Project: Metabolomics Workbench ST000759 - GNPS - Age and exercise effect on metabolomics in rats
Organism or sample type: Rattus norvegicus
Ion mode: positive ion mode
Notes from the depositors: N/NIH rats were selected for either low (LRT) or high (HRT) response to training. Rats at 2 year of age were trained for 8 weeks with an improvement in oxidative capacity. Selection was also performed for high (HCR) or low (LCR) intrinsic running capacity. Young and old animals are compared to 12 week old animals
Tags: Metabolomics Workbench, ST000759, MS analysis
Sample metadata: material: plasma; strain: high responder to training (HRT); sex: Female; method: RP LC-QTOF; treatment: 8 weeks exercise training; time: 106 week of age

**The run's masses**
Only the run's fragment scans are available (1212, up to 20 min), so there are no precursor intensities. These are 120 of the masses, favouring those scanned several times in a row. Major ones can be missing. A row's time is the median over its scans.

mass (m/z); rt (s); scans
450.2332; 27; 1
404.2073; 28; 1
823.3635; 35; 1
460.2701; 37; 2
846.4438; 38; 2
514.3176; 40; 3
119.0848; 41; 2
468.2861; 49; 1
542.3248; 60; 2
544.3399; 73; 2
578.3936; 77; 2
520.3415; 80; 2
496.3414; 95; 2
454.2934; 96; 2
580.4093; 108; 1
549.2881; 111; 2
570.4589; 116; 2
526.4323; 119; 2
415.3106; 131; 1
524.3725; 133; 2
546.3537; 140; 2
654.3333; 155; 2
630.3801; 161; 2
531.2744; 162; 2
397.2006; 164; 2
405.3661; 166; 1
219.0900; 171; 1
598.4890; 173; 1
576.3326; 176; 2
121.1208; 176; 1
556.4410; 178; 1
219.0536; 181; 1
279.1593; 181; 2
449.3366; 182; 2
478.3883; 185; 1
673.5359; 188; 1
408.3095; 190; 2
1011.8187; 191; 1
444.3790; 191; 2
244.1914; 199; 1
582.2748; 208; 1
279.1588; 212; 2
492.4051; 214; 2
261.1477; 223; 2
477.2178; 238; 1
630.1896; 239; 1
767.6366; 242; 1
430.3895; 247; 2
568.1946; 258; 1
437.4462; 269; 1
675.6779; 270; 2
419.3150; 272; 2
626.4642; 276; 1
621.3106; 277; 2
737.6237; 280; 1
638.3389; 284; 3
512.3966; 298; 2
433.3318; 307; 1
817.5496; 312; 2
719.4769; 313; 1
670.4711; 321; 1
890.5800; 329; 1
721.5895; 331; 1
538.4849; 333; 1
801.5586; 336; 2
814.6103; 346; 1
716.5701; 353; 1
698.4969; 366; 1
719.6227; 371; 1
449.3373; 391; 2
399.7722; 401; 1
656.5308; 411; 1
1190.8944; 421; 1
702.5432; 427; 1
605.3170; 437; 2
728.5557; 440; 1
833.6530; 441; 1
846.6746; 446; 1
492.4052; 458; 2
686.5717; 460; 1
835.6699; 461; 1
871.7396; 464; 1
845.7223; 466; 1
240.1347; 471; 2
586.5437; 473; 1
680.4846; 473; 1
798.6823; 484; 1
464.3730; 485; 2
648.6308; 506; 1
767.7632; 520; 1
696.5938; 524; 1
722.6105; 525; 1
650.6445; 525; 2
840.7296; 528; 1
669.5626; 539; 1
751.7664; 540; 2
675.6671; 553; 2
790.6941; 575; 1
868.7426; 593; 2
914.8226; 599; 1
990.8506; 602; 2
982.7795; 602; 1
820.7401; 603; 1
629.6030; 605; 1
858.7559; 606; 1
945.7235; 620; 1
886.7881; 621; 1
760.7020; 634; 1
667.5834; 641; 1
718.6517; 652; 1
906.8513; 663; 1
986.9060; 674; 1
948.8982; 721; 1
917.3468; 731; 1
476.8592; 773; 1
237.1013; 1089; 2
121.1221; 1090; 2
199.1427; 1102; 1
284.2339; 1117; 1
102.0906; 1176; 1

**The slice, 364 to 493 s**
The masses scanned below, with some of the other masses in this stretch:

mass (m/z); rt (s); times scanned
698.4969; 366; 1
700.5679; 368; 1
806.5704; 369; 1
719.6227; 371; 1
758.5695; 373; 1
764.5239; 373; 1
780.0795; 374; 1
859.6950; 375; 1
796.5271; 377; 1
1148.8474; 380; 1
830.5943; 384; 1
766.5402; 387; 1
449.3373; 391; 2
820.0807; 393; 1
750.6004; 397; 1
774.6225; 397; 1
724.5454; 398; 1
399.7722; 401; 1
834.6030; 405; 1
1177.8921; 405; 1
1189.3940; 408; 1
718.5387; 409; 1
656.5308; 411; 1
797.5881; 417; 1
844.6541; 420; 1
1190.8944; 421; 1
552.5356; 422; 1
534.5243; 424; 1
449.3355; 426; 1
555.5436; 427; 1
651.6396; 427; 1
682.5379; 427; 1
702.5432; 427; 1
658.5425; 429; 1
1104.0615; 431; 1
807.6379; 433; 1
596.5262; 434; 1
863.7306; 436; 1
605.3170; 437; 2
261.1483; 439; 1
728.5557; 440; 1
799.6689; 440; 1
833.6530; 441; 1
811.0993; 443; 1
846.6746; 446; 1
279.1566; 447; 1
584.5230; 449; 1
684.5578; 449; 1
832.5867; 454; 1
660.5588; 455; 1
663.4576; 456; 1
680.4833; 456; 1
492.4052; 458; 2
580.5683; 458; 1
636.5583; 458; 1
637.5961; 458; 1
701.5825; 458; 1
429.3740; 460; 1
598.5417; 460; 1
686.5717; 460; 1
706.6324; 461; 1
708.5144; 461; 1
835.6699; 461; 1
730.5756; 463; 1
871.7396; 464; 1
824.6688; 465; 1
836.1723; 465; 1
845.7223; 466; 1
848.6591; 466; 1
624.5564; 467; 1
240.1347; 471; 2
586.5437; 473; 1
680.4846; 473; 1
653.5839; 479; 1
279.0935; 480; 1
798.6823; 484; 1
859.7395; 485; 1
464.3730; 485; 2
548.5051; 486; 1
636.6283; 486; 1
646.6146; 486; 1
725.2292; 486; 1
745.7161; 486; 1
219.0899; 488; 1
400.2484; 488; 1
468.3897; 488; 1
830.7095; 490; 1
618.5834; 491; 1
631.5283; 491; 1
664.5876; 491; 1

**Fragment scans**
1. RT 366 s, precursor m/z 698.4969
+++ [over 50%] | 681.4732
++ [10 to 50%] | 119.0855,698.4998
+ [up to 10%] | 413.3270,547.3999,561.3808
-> Ion formula probably C42H68NO7+. (p = 0.58).
Peak formulas, by exact mass: 119.0855 C9H11+ | 547.3999 C33H55O6+ | 681.4732 C42H65O7+ (loss of NH3) | 698.4998 precursor
Candidates for C42H64O7 [M+NH4]+, with the chance of each: CCCCCCCCCCCCCCCCCC(=O)OCC(O)C1OC(c2ccc(C)c(C)c2)OC2COC(c3ccc(C)c(C)c3)OC21: 0.14 | not listed: 0.86

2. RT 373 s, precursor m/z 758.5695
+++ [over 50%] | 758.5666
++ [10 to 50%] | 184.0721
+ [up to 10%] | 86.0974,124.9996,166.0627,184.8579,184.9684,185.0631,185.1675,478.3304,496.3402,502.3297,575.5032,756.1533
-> Fragments are those of a phosphatidylcholine. Mass fits PC 34:2, C42H80NO8P, as [M+H]+.
Peak formulas, by exact mass: 86.0974 C5H12N+ | 124.9996 C2H6O4P+ | 184.0721 C5H15NO4P+ | 496.3402 C24H51NO7P+ | 502.3297 C26H49NO6P+ | 758.5666 precursor

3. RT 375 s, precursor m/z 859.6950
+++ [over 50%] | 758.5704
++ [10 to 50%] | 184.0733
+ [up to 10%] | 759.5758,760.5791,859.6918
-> Ion formula probably C48H96N2O8P+. Another ion of the same compound would help confirm this. (p = 0.61).
Peak formulas, by exact mass: 184.0733 C5H15NO4P+ | 758.5704 C42H81NO8P+ | 859.6918 precursor

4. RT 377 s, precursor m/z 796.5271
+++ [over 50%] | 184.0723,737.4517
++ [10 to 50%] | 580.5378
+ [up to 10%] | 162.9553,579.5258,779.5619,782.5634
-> Elutes with scan 2, and the two masses fit one molecule, C42H80NO8P, as [M+H]+ there and [M+K]+ here. Tentatively the lipid PC 34:2 (C42H80NO8P, [M+K]+). Another ion of the same compound would help confirm this. (p = 0.55).
Peak formulas, by exact mass: 162.9553 C2H5KO4P+ | 737.4517 C39H71KO8P+ (loss of C3H9N)

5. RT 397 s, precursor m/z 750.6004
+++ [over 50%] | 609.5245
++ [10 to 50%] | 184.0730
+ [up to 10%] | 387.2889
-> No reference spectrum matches. Candidate ion formulas, none certain: C41H85NO8P+, score 0.65; C48H80NO5+, score 0.08. The first would be C41H84NO8P as [M+H]+. Under C41H85NO8P+: fragment formulas: 609.5245 C34H74O6P+, 387.2889 C25H39O3+, 184.0730 C5H15NO4P+.

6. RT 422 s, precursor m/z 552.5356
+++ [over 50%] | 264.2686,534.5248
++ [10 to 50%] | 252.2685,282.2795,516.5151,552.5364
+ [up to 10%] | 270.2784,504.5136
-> Level 3: Cer 18:1;O2/17:0 | C35H69NO3 | [M+H]+.
Peak formulas, by exact mass: 252.2685 C17H34N+ | 264.2686 C18H34N+ | 282.2795 C18H36NO+ | 504.5136 C34H66NO+ (loss of CH4O2) | 516.5151 C35H66NO+ (loss of 2 H2O) | 534.5248 C35H68NO2+ (loss of H2O) | 552.5364 precursor

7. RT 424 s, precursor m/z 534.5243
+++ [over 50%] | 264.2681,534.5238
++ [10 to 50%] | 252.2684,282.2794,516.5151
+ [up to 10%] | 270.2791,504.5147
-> Appears at about the same time as scan 6, and together they fit one molecule, C35H69NO3, as [M+H]+ there and [M+H-H2O]+ here. So this ion is probably C35H68NO2+.
Peak formulas, by exact mass: 252.2684 C17H34N+ | 264.2681 C18H34N+ | 270.2791 C17H36NO+ | 282.2794 C18H36NO+ | 504.5147 C34H66NO+ (loss of CH2O) | 516.5151 C35H66NO+ (loss of H2O) | 534.5238 precursor

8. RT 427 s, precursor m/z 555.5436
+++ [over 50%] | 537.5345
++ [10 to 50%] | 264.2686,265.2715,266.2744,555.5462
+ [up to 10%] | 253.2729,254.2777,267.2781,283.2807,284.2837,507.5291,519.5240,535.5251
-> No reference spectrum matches. Candidate ion formulas, none certain: C34H71N2O3+, score 0.81. The first would be C34H70N2O3 as [M+H]+. Under C34H71N2O3+: assigned product ions: 537.5345 C34H69N2O2+, 519.5240 C34H67N2O+, 264.2686 C18H34N+.

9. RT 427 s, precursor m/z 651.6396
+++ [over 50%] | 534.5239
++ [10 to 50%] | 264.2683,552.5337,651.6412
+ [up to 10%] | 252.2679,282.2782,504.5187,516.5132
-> [M+NH4]+ of Cer 41:2;O2, C41H79NO3. (p = 0.91).
Peak formulas, by exact mass: 264.2683 C18H34N+ | 282.2782 C18H36NO+ | 534.5239 C35H68NO2+ | 552.5337 C35H70NO3+ (loss of C6H13N) | 651.6412 precursor

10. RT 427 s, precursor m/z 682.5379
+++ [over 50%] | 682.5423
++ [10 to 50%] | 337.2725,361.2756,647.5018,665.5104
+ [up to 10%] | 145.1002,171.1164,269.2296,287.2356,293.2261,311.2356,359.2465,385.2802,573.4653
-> Composition C43H72NO5+; not identified further. (p = 1.00). Likely class: Glycerolipids.
Peak formulas, by exact mass: 287.2356 C20H31O+ | 293.2261 C22H29+ | 311.2356 C22H31O+ | 337.2725 C21H37O3+ | 573.4653 C40H61O2+ | 647.5018 C43H67O4+ (loss of H2O + NH3) | 665.5104 C43H69O5+ (loss of NH3) | 682.5423 precursor

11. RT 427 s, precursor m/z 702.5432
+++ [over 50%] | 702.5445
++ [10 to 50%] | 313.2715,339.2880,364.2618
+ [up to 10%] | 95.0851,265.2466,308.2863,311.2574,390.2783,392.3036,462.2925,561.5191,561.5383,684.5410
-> Ion C39H77NO7P+, likely [M+H]+ of C39H76NO7P; structure open. (p = 0.98). Likely class: Glycerophospholipids.
Peak formulas, by exact mass: 311.2574 C19H35O3+ | 313.2715 C19H37O3+ | 339.2880 C21H39O3+ | 390.2783 C20H41NO4P+ | 561.5383 C34H74O3P+ | 702.5445 precursor

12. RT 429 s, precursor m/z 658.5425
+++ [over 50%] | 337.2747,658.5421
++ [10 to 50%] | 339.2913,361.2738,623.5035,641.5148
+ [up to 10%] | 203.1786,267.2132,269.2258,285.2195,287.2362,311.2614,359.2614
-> [M+NH4]+ of DG 18:2_20:4, C41H68O5 (rule-based lipid annotation).
Peak formulas, by exact mass: 269.2258 C20H29+ | 287.2362 C20H31O+ | 337.2747 C21H37O3+ | 361.2738 C23H37O3+ | 623.5035 C41H67O4+ (loss of H2O + NH3) | 641.5148 C41H69O5+ (loss of NH3) | 658.5421 precursor

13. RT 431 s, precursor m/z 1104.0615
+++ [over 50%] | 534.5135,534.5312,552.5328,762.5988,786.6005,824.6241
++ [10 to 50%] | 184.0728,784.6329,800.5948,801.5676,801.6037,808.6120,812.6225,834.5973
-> Ion formula probably C70H139N2O6+. This scan alone may not settle the call. Much of the strong signal is not assigned to this ion.

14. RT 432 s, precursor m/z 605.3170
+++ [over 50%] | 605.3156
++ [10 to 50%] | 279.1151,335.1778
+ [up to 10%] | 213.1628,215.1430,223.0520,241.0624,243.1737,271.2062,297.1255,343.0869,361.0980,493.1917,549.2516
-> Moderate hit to Bis (2,4-di-tert-butylphenyl) pentaerythritol diphosphite, CC(C)(C)c1ccc(OP2OCC3(CO2)COP(Oc2ccc(C(C)(C)C)cc2C(C)(C)C)OC3)c(C(C)(C)C)c1; C33H50O6P2 as [M+H]+. The formula is firmer than the structure.
Peak formulas, by exact mass: 213.1628 C16H21+ | 215.1430 C15H19O+ | 223.0520 C11H12O3P+ | 243.1737 C17H23O+ | 271.2062 C19H27O+ | 335.1778 C19H28O3P+ | 605.3156 precursor

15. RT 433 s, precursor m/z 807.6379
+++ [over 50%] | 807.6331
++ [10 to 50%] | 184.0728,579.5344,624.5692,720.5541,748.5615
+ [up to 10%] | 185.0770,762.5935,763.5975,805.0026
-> Composition C45H89N2NaO6P+; not identified further. (p = 0.97).
Peak formulas, by exact mass: 748.5615 C42H80NNaO6P+ (loss of C3H9N) | 807.6331 precursor

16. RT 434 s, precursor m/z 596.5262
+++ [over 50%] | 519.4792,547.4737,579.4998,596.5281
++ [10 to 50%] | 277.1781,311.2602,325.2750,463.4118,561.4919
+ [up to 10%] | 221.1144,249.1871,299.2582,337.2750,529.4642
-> Ion C36H70NO5+, likely [M+NH4]+ of C36H66O5; structure open. (p = 0.98). Likely class: Glycerolipids.
Peak formulas, by exact mass: 277.1781 C17H25O3+ | 299.2582 C18H35O3+ | 325.2750 C20H37O3+ | 337.2750 C21H37O3+ | 463.4118 C30H55O3+ | 519.4792 C34H63O3+ (loss of C2H7NO2) | 529.4642 C35H61O3+ | 547.4737 C35H63O4+ | 579.4998 C36H67O5+ (loss of NH3) | 596.5281 precursor

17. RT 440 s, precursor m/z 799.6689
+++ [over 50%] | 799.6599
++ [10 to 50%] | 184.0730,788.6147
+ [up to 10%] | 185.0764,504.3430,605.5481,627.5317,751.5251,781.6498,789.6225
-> Fragments are those of a sphingomyelin. Mass fits SM 41:2;O2, C46H91N2O6P, as [M+H]+. Only the total of carbons and double bonds is known.
Peak formulas, by exact mass: 184.0730 C5H15NO4P+ | 799.6599 precursor

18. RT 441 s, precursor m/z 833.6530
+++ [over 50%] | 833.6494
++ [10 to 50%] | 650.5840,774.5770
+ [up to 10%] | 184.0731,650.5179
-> [M+Na]+ of SM 42:3;O2, C47H91N2O6P. (p = 0.97).
Peak formulas, by exact mass: 774.5770 C44H82NNaO6P+ (loss of C3H9N) | 833.6494 precursor

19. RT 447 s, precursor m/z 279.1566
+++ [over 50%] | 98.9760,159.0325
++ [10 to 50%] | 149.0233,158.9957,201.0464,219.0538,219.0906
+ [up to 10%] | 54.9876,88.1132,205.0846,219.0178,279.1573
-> Likely calcium adduct ion: CaC10H27N2O4+. (p = 0.73)

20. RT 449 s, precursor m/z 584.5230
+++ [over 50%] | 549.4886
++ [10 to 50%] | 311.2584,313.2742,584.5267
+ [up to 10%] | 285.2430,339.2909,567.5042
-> diacylglycerol; DG 16:0_16:1; C35H66O5; [M+NH4]+.
Peak formulas, by exact mass: 311.2584 C19H35O3+ | 313.2742 C19H37O3+ | 339.2909 C21H39O3+ | 549.4886 C35H65O4+ (loss of H2O + NH3) | 584.5267 precursor

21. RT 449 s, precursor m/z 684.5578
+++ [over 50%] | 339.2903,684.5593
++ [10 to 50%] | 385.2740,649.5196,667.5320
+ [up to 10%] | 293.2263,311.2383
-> [M+NH4]+ of DG 18:1_22:6, C43H70O5 (rule-based lipid annotation).
Peak formulas, by exact mass: 293.2263 C22H29+ | 311.2383 C22H31O+ | 339.2903 C21H39O3+ | 385.2740 C25H37O3+ | 649.5196 C43H69O4+ (loss of H2O + NH3) | 667.5320 C43H71O5+ (loss of NH3) | 684.5593 precursor

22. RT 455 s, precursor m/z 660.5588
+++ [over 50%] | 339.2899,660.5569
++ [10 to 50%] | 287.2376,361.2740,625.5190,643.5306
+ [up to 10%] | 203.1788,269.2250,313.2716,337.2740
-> Level 3: DG 18:1_20:4 | C41H70O5 | [M+NH4]+.
Peak formulas, by exact mass: 269.2250 C20H29+ | 287.2376 C20H31O+ | 337.2740 C21H37O3+ | 339.2899 C21H39O3+ | 361.2740 C23H37O3+ | 625.5190 C41H69O4+ (loss of H2O + NH3) | 643.5306 C41H71O5+ (loss of NH3) | 660.5569 precursor

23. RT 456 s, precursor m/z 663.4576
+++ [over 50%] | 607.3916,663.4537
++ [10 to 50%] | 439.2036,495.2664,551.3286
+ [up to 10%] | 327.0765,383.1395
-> Neutral formula C42H63O4P ([M+H]+); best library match Tris(2,4-di-tert-butylphenyl)phosphate, SMILES O=P(Oc1ccc(C(C)(C)C)cc1C(C)(C)C)(Oc1ccc(C(C)(C)C)cc1C(C)(C)C)Oc1ccc(C(C)(C)C)cc1C(C)(C)C. (Organic acids and derivatives > Organic phosphoric acids and derivatives).
Peak formulas, by exact mass: 383.1395 C22H24O4P+ | 439.2036 C26H32O4P+ | 495.2664 C30H40O4P+ | 551.3286 C34H48O4P+ | 607.3916 C38H56O4P+ (loss of C4H8) | 663.4537 precursor

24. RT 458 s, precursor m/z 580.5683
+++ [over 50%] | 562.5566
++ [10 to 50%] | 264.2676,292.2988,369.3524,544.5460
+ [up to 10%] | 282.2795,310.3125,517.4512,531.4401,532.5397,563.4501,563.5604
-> Level 3: Cer 37:1;O2 | C37H73NO3 | [M+H]+.
Peak formulas, by exact mass: 264.2676 C18H34N+ | 282.2795 C18H36NO+ | 292.2988 C20H38N+ | 544.5460 C37H70NO+ (loss of 2 H2O) | 562.5566 C37H72NO2+ (loss of H2O)

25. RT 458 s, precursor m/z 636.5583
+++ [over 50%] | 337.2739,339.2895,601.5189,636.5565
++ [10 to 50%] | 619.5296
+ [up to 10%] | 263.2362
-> [M+NH4]+ of DG 18:1_18:2, C39H70O5 (rule-based lipid annotation).
Peak formulas, by exact mass: 337.2739 C21H37O3+ | 339.2895 C21H39O3+ | 601.5189 C39H69O4+ (loss of H2O + NH3) | 619.5296 C39H71O5+ (loss of NH3) | 636.5565 precursor

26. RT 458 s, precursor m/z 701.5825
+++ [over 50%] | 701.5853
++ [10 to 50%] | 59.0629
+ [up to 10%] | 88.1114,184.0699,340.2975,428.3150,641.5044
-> Ion formula probably C43H77N2O5+. Another ion of the same compound would help confirm this.

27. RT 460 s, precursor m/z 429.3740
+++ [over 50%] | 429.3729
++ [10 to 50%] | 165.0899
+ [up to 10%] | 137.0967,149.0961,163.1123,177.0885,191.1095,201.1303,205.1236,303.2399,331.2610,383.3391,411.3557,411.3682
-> Composition C29H49O2+; not identified further. (p = 0.97). Likely class: Prenol lipids. This scan alone may not settle the call.
Peak formulas, by exact mass: 137.0967 C9H13O+ | 149.0961 C10H13O+ | 163.1123 C11H15O+ | 165.0899 C10H13O2+ | 205.1236 C13H17O2+ | 331.2610 C22H35O2+ (loss of C7H14) | 429.3729 precursor
Candidates for C29H48O2 [M+H]+, with the chance of each: Cc1c(C)c2c(c(C)c1O)C=CC(C)(CCCC(C)CCCC(C)CCCC(C)C)O2: 0.24 | C=C(C)C(CCC(C)CCCC(C)C)CCC1(C)CCc2c(C)c(O)c(C)c(C)c2O1: 0.04 | not listed: 0.72

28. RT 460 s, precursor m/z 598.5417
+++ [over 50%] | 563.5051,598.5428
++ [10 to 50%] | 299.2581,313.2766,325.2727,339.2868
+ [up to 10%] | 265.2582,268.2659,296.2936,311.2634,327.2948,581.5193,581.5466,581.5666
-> Composition C36H72NO5+; not identified further. (p = 1.00). Likely class: Glycerolipids.
Peak formulas, by exact mass: 296.2936 C19H38NO+ | 299.2581 C18H35O3+ | 313.2766 C22H35N+• | 325.2727 C20H37O3+ | 339.2868 C21H39O3+ | 563.5051 C36H67O4+ (loss of H2O + NH3) | 598.5428 precursor

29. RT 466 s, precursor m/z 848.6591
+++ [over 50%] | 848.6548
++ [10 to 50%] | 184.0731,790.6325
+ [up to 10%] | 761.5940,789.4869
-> Ion formula probably C50H91NO7P+. This scan alone may not settle the call.

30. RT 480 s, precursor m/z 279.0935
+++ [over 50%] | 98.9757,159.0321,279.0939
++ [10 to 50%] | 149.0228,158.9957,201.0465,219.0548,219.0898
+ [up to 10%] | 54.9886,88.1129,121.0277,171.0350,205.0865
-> Reads as metal adduct ion. (p = 0.62)

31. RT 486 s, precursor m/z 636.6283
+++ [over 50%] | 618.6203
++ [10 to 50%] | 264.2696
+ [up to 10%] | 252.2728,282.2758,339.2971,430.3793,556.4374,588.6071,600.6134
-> Tentatively the lipid Cer 41:1;O2 (C41H81NO3, [M+H]+). (p = 0.55).
Peak formulas, by exact mass: 264.2696 C18H34N+ | 588.6071 C40H78NO+ (loss of CH4O2) | 618.6203 C41H80NO2+ (loss of H2O)

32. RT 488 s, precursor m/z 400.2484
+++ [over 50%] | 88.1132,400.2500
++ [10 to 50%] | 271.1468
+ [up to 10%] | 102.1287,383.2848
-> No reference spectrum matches. Candidate ion formulas, none certain: C24H34NO4+, score 0.69. The first would be C24H33NO4 as [M+H]+. Under C24H34NO4+: assigned ions: 271.1468 C21H19+, 102.1287 C6H16N+, 88.1132 C5H14N+.

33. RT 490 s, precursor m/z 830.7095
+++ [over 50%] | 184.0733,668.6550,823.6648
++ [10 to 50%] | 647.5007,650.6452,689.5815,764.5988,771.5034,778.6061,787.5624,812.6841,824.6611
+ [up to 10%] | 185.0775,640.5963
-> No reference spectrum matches. No confident formula. Precursor loses C6H10O5 to 668.6550, C6H12O6 to 650.6452.

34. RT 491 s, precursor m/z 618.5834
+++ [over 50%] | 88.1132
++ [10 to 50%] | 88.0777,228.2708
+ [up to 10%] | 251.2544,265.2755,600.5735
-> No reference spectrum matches. Candidate ion formulas, none certain: C40H76NO3+, score 0.92. The first would be C40H75NO3 as [M+H]+. Under C40H76NO3+: fragments: 600.5735 C40H74NO2+, 88.1132 C5H14N+.

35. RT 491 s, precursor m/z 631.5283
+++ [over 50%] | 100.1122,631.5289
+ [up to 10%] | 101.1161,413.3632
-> Composition C38H72NaO5+; not identified further. Another ion of the same compound would help confirm this.

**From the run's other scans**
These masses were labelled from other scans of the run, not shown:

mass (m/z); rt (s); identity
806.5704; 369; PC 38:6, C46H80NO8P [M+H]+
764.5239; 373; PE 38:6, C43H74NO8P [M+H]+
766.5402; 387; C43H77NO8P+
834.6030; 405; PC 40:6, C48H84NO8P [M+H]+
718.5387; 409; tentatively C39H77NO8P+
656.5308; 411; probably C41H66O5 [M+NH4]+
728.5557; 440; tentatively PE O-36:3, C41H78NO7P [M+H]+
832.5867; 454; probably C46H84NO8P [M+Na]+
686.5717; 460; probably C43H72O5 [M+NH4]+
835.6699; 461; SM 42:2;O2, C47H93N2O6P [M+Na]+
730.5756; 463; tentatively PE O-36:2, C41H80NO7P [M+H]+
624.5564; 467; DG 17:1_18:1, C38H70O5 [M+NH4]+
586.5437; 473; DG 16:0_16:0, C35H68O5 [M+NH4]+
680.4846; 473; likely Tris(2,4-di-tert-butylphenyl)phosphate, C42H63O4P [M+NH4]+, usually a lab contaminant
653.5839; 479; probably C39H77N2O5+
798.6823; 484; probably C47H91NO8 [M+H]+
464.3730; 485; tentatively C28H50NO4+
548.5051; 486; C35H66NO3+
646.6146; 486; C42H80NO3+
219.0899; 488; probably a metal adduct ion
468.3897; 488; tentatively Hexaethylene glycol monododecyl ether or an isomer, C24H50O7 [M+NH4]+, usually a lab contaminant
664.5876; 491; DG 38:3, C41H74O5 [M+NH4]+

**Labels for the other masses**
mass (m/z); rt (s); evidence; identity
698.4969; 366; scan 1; tentatively C42H68NO7+
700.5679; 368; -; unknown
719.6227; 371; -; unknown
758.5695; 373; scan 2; PC 34:2, C42H80NO8P [M+H]+
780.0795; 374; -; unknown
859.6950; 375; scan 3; tentatively C48H96N2O8P+
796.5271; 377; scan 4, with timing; probably [M+K]+ of the molecule that gives 758.5695 (PC 34:2)
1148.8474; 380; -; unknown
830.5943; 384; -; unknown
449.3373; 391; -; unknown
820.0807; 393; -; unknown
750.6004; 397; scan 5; unknown
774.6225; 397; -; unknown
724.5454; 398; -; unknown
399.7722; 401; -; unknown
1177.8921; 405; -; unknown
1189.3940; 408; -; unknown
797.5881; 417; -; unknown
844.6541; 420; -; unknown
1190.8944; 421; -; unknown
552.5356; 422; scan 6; Cer 18:1;O2/17:0, C35H69NO3 [M+H]+
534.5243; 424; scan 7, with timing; probably [M+H-H2O]+ of the molecule that gives 552.5356 (Cer 18:1;O2/17:0)
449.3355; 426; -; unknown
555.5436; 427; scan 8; unknown
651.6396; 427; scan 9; Cer 41:2;O2, C41H79NO3 [M+NH4]+
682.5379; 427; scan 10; C43H72NO5+
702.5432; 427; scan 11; probably C39H76NO7P [M+H]+
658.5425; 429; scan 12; DG 18:2_20:4, C41H68O5 [M+NH4]+
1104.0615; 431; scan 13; tentatively C70H139N2O6+ (the spectrum may be mixed)
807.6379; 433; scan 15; C45H89N2NaO6P+
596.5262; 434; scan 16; probably C36H66O5 [M+NH4]+
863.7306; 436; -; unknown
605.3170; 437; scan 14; tentatively Bis (2,4-di-tert-butylphenyl) pentaerythritol diphosphite or an isomer, C33H50O6P2 [M+H]+, usually a lab contaminant
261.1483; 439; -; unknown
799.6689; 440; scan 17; SM 41:2;O2, C46H91N2O6P [M+H]+
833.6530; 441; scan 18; SM 42:3;O2, C47H91N2O6P [M+Na]+
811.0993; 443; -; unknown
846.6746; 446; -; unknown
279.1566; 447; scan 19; probably a calcium adduct ion
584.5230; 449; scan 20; DG 16:0_16:1, C35H66O5 [M+NH4]+
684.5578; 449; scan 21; DG 18:1_22:6, C43H70O5 [M+NH4]+
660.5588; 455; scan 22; DG 18:1_20:4, C41H70O5 [M+NH4]+
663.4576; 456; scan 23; putatively Tris(2,4-di-tert-butylphenyl)phosphate, C42H63O4P [M+H]+, usually a lab contaminant
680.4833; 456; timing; probably [M+NH4]+ of the molecule that gives 663.4576 (putatively Tris(2,4-di-tert-butylphenyl)phosphate), usually a lab contaminant
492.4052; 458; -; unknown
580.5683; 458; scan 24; Cer 37:1;O2, C37H73NO3 [M+H]+
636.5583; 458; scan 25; DG 18:1_18:2, C39H70O5 [M+NH4]+
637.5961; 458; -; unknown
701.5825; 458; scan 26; tentatively C43H77N2O5+
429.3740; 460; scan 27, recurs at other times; probably C29H49O2+ (perhaps background, or a peak's tail)
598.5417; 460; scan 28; C36H72NO5+
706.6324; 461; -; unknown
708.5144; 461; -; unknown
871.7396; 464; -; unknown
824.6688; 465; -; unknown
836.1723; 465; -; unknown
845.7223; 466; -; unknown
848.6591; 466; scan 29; tentatively C50H91NO7P+
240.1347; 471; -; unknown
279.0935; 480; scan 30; probably a metal adduct ion
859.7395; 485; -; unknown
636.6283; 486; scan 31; tentatively Cer 41:1;O2, C41H81NO3 [M+H]+
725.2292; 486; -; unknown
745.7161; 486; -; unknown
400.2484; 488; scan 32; unknown
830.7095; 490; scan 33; unknown
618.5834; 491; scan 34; unknown
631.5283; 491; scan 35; probably C38H72NaO5+

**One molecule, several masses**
- At 373 s, 2 masses probably come from one molecule, PC 34:2 (C42H80NO8P): 758.5695 [M+H]+ and 796.5271 [M+K]+.
- At 422 s, 2 masses probably come from one molecule, Cer 18:1;O2/17:0 (C35H69NO3): 552.5356 [M+H]+ and 534.5243 [M+H-H2O]+.
- At 456 s, 2 masses probably come from one molecule, putatively Tris(2,4-di-tert-butylphenyl)phosphate (C42H63O4P), usually a lab contaminant: 663.4576 [M+H]+ and 680.4833 [M+NH4]+.